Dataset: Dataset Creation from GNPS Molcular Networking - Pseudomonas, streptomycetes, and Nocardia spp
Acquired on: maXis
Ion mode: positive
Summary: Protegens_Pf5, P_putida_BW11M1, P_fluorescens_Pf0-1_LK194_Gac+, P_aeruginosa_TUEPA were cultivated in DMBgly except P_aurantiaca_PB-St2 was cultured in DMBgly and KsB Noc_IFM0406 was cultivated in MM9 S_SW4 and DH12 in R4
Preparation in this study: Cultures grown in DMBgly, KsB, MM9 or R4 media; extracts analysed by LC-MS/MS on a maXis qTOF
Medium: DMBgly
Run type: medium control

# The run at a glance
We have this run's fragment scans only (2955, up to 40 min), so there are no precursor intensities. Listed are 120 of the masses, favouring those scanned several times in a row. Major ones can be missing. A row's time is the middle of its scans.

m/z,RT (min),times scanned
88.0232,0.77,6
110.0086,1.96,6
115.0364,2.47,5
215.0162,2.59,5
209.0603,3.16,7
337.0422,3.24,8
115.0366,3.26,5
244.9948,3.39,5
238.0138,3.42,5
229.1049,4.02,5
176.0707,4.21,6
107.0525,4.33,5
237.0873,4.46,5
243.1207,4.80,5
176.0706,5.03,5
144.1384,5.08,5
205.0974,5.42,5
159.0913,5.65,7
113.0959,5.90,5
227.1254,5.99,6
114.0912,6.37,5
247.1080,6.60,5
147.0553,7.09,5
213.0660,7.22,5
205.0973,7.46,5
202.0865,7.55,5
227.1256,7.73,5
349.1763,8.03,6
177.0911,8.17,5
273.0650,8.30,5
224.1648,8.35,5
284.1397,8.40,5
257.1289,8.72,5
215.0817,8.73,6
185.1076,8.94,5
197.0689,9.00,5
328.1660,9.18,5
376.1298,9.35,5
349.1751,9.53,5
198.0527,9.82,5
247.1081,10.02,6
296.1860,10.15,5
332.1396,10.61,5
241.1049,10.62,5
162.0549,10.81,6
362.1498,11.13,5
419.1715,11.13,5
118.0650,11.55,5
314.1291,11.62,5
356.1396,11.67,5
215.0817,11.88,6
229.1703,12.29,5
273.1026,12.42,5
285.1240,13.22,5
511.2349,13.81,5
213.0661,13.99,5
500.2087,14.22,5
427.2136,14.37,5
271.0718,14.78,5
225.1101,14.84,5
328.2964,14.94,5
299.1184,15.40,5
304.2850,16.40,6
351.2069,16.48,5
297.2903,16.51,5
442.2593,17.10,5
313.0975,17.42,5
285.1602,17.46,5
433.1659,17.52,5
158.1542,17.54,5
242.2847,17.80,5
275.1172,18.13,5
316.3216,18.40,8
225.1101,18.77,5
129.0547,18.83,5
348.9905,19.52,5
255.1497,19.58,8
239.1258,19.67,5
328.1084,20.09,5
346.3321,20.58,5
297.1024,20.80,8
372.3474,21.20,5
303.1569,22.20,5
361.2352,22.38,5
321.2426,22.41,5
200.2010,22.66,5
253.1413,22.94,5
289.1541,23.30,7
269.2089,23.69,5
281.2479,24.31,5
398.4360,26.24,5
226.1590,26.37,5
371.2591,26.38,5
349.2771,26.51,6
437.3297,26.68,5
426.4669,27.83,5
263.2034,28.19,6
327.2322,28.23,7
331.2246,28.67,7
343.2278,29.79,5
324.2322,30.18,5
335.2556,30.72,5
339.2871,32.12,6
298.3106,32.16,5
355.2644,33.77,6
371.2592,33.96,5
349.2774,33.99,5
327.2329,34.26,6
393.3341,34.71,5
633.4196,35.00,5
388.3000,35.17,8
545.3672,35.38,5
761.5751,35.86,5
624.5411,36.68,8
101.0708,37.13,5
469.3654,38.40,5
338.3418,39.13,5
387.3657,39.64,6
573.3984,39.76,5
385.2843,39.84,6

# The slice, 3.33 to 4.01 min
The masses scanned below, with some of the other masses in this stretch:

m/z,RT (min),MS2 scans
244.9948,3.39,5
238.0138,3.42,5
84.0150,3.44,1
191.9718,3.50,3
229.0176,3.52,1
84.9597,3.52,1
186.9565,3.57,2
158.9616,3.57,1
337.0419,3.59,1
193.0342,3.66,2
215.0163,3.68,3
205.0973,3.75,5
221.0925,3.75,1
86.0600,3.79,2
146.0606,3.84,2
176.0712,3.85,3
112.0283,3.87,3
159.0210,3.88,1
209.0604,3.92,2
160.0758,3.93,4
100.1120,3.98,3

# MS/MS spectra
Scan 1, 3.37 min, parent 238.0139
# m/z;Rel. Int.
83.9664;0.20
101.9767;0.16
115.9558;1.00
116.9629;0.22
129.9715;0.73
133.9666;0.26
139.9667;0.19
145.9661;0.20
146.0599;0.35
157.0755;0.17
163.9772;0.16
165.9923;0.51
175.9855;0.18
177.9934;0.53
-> Likely inorganic or metal-containing ion. Estimated probability 0.80.

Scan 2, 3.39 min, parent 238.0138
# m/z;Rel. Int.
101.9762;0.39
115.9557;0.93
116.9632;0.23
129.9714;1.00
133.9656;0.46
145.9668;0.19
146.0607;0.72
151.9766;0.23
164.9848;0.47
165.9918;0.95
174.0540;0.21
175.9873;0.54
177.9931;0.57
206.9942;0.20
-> Likely inorganic or metal-containing ion. Estimated probability 0.80.

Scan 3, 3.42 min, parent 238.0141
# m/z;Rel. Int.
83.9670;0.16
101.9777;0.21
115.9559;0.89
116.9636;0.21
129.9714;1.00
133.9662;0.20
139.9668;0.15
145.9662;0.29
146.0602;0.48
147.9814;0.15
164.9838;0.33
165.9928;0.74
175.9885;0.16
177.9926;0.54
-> Likely inorganic or metal-containing ion. Estimated probability 0.80.

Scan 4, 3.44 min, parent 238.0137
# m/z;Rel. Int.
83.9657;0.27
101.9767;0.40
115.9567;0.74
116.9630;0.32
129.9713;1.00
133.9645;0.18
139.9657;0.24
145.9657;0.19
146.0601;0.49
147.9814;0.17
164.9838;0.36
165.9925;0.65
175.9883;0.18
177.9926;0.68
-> Likely inorganic or metal-containing ion. Estimated probability 0.80.

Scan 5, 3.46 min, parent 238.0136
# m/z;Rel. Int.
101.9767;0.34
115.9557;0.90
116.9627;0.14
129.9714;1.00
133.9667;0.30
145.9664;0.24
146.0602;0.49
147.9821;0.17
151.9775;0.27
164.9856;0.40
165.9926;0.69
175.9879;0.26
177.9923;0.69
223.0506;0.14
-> Likely inorganic or metal-containing ion. Estimated probability 0.80.

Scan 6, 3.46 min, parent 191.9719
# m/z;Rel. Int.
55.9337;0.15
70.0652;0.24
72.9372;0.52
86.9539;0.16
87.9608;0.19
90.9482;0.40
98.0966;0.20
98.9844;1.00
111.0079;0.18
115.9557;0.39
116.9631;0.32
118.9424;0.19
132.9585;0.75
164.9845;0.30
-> Likely inorganic or metal-containing ion. Estimated probability 0.80.

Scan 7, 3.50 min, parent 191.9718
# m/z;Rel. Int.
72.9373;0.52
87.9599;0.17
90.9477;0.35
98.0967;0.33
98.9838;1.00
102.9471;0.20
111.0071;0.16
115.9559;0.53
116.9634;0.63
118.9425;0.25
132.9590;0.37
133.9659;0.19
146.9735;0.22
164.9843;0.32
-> Likely inorganic or metal-containing ion. Estimated probability 0.80.

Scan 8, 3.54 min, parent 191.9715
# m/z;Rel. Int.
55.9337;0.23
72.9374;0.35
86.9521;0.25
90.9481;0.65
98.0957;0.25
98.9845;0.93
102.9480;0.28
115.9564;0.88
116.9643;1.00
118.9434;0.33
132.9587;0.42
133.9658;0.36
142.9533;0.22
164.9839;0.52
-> Likely inorganic or metal-containing ion. Estimated probability 0.80.

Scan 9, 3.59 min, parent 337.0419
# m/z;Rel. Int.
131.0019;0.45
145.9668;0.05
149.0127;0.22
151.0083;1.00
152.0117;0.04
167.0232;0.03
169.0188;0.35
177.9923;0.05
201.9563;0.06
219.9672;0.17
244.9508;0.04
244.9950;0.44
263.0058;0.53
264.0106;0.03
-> Likely metal adduct ion. Estimated probability 0.69.

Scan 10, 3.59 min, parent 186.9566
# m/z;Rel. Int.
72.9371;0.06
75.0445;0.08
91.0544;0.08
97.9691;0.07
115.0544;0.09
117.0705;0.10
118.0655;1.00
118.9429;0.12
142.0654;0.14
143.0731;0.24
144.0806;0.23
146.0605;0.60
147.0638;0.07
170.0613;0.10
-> Probably not a sample metabolite as such: iron adduct ion, FeC4H5NO4+. A better scan would help confirm this. Estimated probability 0.85.

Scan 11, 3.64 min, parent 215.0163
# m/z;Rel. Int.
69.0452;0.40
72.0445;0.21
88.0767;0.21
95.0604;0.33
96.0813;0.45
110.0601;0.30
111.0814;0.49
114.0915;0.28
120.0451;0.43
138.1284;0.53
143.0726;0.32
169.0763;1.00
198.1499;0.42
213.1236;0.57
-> Ion formula C6H8NaO7+; adduct and structure open. Another ion of the same compound would help confirm this. Much of the strong signal is not assigned to this ion.

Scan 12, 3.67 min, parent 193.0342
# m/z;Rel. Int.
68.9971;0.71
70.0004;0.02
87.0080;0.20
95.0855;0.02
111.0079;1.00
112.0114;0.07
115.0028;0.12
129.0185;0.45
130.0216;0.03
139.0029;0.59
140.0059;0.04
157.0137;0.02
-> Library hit: Citric acid; C6H8O7; [M+H]+; O=C(O)CC(O)(CC(=O)O)C(=O)O.
Peak assignments: 129.0185 C5H5O4+ (loss of CH2O2 + H2O); 115.0028 C4H3O4+ (loss of C2H6O3); 111.0079 C5H3O3+; 87.0080 C3H3O3+; 68.9971 C3HO2+

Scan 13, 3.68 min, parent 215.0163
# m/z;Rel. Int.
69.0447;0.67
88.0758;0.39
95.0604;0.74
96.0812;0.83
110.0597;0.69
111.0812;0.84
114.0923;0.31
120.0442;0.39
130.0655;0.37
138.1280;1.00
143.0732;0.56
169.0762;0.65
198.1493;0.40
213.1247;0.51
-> Elutes with scan 12, and the two masses fit one molecule, C6H8O7, as [M+H]+ there and [M+Na]+ here. Without that clue: No confident match or formula.

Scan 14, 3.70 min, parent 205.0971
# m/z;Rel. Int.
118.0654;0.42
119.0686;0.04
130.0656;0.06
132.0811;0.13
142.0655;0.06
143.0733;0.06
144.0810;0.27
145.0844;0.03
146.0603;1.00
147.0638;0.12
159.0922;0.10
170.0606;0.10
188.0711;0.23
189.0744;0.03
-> Level 2: Tryptophan | C11H12N2O2 | [M+H]+ | NC(Cc1c[nH]c2ccccc12)C(=O)O.
Peak assignments: 188.0711 C11H10NO2+ (loss of NH3); 170.0606 C11H8NO+ (loss of H2O + NH3); 159.0922 C10H11N2+ tryptophan immonium; 146.0603 C9H8NO+ (loss of C2H5NO); 144.0810 C10H10N+ (loss of CH3NO2); 142.0655 C10H8N+ (loss of CH5NO2); 132.0811 C9H10N+ (loss of C2H3NO2); 130.0656 C9H8N+ indolylmethyl (quinolinium); 118.0654 C8H8N+ (loss of C3H5NO2)

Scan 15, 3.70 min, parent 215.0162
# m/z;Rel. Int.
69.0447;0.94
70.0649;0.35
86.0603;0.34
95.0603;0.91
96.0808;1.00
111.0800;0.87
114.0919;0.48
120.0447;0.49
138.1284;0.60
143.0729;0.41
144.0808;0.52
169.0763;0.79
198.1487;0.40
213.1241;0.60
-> Comes out with scan 12, and together they fit one molecule, C6H8O7, as [M+H]+ there and [M+Na]+ here. Going by this scan only: Unassigned.

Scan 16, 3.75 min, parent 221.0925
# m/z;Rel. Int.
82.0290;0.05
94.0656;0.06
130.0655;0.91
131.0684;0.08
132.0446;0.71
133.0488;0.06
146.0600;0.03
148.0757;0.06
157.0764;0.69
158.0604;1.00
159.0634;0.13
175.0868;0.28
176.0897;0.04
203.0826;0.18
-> C11H13N2O3+; most likely C11H12N2O3 as [M+H]+. No structure assigned. Estimated probability 0.98. Class: Indoles and derivatives.
Chance of each structure for C11H12N2O3 [M+H]+: Oxindolylalanine, NC(CC1C(=O)Nc2ccccc21)C(=O)O, p=39%; 2-amino-3-(3-hydroxyindol-3-yl)propanoic acid, NC(CC1(O)C=Nc2ccccc21)C(=O)O, p=5%; 2-(3-amino-2-oxo-3,4-dihydro-1H-quinolin-4-yl)acetic acid, NC1C(=O)Nc2ccccc2C1CC(=O)O, p=4%; NC1CC2(O)C(O)c3ccccc3N2C1=O (in silico), p=3%; something else, p=49%
Peak assignments: 203.0826 C11H11N2O2+ (loss of H2O); 175.0868 C10H11N2O+ (loss of CH2O2); 158.0604 C10H8NO+ (loss of CH5NO2); 157.0764 C10H9N2+ (loss of CH2O2 + H2O); 148.0757 C9H10NO+ (loss of C2H3NO2); 132.0446 C8H6NO+ (loss of C3H7NO2); 130.0655 C9H8N+ (loss of C2H5NO3); 94.0656 C6H8N+; 82.0290 C4H4NO+

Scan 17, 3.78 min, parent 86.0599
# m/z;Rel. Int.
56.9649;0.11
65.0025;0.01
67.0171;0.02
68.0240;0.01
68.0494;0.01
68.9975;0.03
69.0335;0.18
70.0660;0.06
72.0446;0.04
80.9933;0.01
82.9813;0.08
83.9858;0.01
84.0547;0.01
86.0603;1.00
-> C4H8NO+; most likely C4H7NO as [M+H]+. No structure assigned.

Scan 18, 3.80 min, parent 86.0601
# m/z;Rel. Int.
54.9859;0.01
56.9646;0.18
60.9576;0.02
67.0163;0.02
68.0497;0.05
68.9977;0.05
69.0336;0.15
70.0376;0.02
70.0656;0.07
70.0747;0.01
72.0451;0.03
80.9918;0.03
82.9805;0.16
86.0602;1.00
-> C4H8NO+; most likely C4H7NO as [M+H]+. No structure assigned.

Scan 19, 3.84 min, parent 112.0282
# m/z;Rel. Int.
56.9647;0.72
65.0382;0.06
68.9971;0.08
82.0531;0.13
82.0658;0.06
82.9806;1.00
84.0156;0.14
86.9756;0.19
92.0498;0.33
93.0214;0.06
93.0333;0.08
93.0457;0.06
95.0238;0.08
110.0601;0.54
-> Small ions: 95.0238 C4H3N2O+.

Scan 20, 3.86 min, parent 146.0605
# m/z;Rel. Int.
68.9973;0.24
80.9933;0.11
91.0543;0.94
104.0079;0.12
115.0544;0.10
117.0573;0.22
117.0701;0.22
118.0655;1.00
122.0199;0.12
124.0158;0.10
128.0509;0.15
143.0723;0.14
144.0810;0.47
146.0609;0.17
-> Ion formula C9H8NO+; adduct and structure open. Estimated probability 1.00.
Peak assignments: 146.0609 C9H8NO+ precursor; 118.0655 C8H8N+ (loss of CO); 117.0573 C8H7N+•; 91.0543 C7H7+ (loss of C2HNO)

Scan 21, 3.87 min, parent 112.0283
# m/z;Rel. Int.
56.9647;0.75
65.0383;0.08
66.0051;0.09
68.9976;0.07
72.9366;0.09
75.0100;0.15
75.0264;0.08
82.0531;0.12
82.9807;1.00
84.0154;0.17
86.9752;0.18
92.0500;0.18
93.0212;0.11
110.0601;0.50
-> No annotation.

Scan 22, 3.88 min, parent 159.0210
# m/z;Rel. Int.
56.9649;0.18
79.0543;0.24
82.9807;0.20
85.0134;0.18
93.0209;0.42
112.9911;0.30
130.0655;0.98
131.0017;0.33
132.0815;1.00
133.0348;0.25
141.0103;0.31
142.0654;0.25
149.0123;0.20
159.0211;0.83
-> Precursor loses H2O to 141.0103, HPO3 to 79.0543. Small ions: 79.0543 C6H7+.

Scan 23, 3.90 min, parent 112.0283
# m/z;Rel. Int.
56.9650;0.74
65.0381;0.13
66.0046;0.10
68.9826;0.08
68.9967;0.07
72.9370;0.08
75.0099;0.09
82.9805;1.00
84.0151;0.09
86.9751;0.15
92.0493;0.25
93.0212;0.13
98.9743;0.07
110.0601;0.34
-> No annotation.

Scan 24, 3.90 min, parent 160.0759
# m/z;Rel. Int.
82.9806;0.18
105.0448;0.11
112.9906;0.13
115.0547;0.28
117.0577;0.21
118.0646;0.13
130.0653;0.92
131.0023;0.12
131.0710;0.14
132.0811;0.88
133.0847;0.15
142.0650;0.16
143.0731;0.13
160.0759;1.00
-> Tentatively quinolin-4-ylmethanol, OCc1ccnc2ccccc12 or a related isomer (C10H9NO, [M+H]+). Estimated probability 0.52.
Chance of each structure for C10H9NO [M+H]+: quinolin-4-ylmethanol, OCc1ccnc2ccccc12, p=42%; something else, p=58%
Peak assignments: 160.0759 C10H10NO+ precursor; 143.0731 C10H9N+•; 142.0650 C10H8N+ (loss of H2O); 132.0811 C9H10N+ (loss of CO); 130.0653 C9H8N+ (loss of CH2O); 118.0646 C8H8N+ (loss of C2H2O); 117.0577 C8H7N+•; 115.0547 C9H7+ (loss of CH3NO)

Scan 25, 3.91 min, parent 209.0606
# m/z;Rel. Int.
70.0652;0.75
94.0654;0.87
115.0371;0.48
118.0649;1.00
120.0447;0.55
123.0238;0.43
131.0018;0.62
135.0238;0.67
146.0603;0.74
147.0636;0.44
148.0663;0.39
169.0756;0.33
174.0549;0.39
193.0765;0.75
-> Small ions: 118.0649 C8H8N+, 94.0654 C6H8N+, 70.0652 C4H8N+. Often a marker: 70.0652 (proline immonium); isomers are possible.

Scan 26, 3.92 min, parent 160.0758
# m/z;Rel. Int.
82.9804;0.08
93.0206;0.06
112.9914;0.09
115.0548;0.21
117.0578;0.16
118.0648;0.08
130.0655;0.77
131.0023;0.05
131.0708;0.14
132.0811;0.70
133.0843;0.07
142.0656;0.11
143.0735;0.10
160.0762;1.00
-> Tentatively quinolin-4-ylmethanol, OCc1ccnc2ccccc12 or a related isomer (C10H9NO, [M+H]+). Estimated probability 0.52. Class: Quinolines and derivatives.
Chance of each structure for C10H9NO [M+H]+: quinolin-4-ylmethanol, OCc1ccnc2ccccc12, p=43%; something else, p=57%
Peak assignments: 160.0762 C10H10NO+ precursor; 143.0735 C10H9N+•; 142.0656 C10H8N+ (loss of H2O); 132.0811 C9H10N+ (loss of CO); 130.0655 C9H8N+ (loss of CH2O); 118.0648 C8H8N+ (loss of C2H2O); 117.0578 C8H7N+•; 115.0548 C9H7+ (loss of CH3NO)

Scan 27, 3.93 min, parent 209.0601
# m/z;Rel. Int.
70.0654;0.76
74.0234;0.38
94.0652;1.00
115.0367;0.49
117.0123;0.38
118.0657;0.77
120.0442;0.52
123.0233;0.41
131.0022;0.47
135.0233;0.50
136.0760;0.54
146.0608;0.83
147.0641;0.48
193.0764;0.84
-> Small ions: 136.0760 C8H10NO+, 118.0657 C8H8N+, 94.0652 C6H8N+, 74.0234 C2H4NO2+, 70.0654 C4H8N+. Often a marker: 136.0760 (tyrosine immonium), 70.0654 (proline immonium); isomers are possible.

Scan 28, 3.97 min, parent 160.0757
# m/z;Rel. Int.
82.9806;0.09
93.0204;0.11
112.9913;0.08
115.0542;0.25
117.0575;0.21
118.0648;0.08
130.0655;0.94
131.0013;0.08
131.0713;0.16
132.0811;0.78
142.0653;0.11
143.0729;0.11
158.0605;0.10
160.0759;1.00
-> Tentatively quinolin-4-ylmethanol, OCc1ccnc2ccccc12 or a related isomer (C10H9NO, [M+H]+). Estimated probability 0.52. Class: Quinolines and derivatives.
Chance of each structure for C10H9NO [M+H]+: quinolin-4-ylmethanol, OCc1ccnc2ccccc12, p=42%; something else, p=58%
Peak assignments: 160.0759 C10H10NO+ precursor; 143.0729 C10H9N+•; 142.0653 C10H8N+ (loss of H2O); 132.0811 C9H10N+ (loss of CO); 130.0655 C9H8N+ (loss of CH2O); 118.0648 C8H8N+ (loss of C2H2O); 117.0575 C8H7N+•; 115.0542 C9H7+ (loss of CH3NO); 93.0204 C5H3NO+•

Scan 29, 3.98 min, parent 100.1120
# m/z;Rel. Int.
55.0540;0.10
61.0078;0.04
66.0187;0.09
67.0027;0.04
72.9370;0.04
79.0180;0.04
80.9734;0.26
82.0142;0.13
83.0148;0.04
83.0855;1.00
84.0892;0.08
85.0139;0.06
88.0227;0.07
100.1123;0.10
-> Ion formula C6H14N+; adduct and structure open. Estimated probability 1.00. Class: Organonitrogen compounds.
Peak assignments: 100.1123 C6H14N+ precursor; 83.0855 C6H11+ (loss of NH3); 55.0540 C4H7+ (loss of C2H7N)

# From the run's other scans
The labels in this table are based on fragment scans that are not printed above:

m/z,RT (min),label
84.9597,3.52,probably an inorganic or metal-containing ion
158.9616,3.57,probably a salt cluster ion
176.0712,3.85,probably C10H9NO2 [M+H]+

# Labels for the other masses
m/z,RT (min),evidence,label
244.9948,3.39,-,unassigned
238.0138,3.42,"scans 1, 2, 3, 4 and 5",probably an inorganic or metal-containing ion
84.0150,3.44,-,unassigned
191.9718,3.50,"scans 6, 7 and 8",probably an inorganic or metal-containing ion
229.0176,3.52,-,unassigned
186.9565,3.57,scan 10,probably an iron adduct ion
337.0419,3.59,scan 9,probably a metal adduct ion
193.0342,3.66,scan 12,"putatively Citric acid, C6H8O7 [M+H]+"
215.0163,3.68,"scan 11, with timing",probably [M+Na]+ of the molecule that gives 193.0342 (putatively Citric acid)
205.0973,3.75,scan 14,"putatively Tryptophan, C11H12N2O2 [M+H]+"
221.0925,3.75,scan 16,probably C11H12N2O3 [M+H]+
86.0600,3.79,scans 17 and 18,probably C4H7NO [M+H]+
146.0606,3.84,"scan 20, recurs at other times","C9H8NO+ (perhaps background, or a peak's tail)"
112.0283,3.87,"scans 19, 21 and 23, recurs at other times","unassigned (perhaps background, or a peak's tail)"
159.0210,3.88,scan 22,unassigned
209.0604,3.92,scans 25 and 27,unassigned
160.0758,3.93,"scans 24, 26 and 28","tentatively quinolin-4-ylmethanol or an isomer, C10H9NO [M+H]+"
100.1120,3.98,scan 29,C6H14N+

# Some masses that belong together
- At 3.66 min, 2 masses probably come from one molecule, putatively Citric acid (C6H8O7): 193.0342 [M+H]+ and 215.0163 [M+Na]+.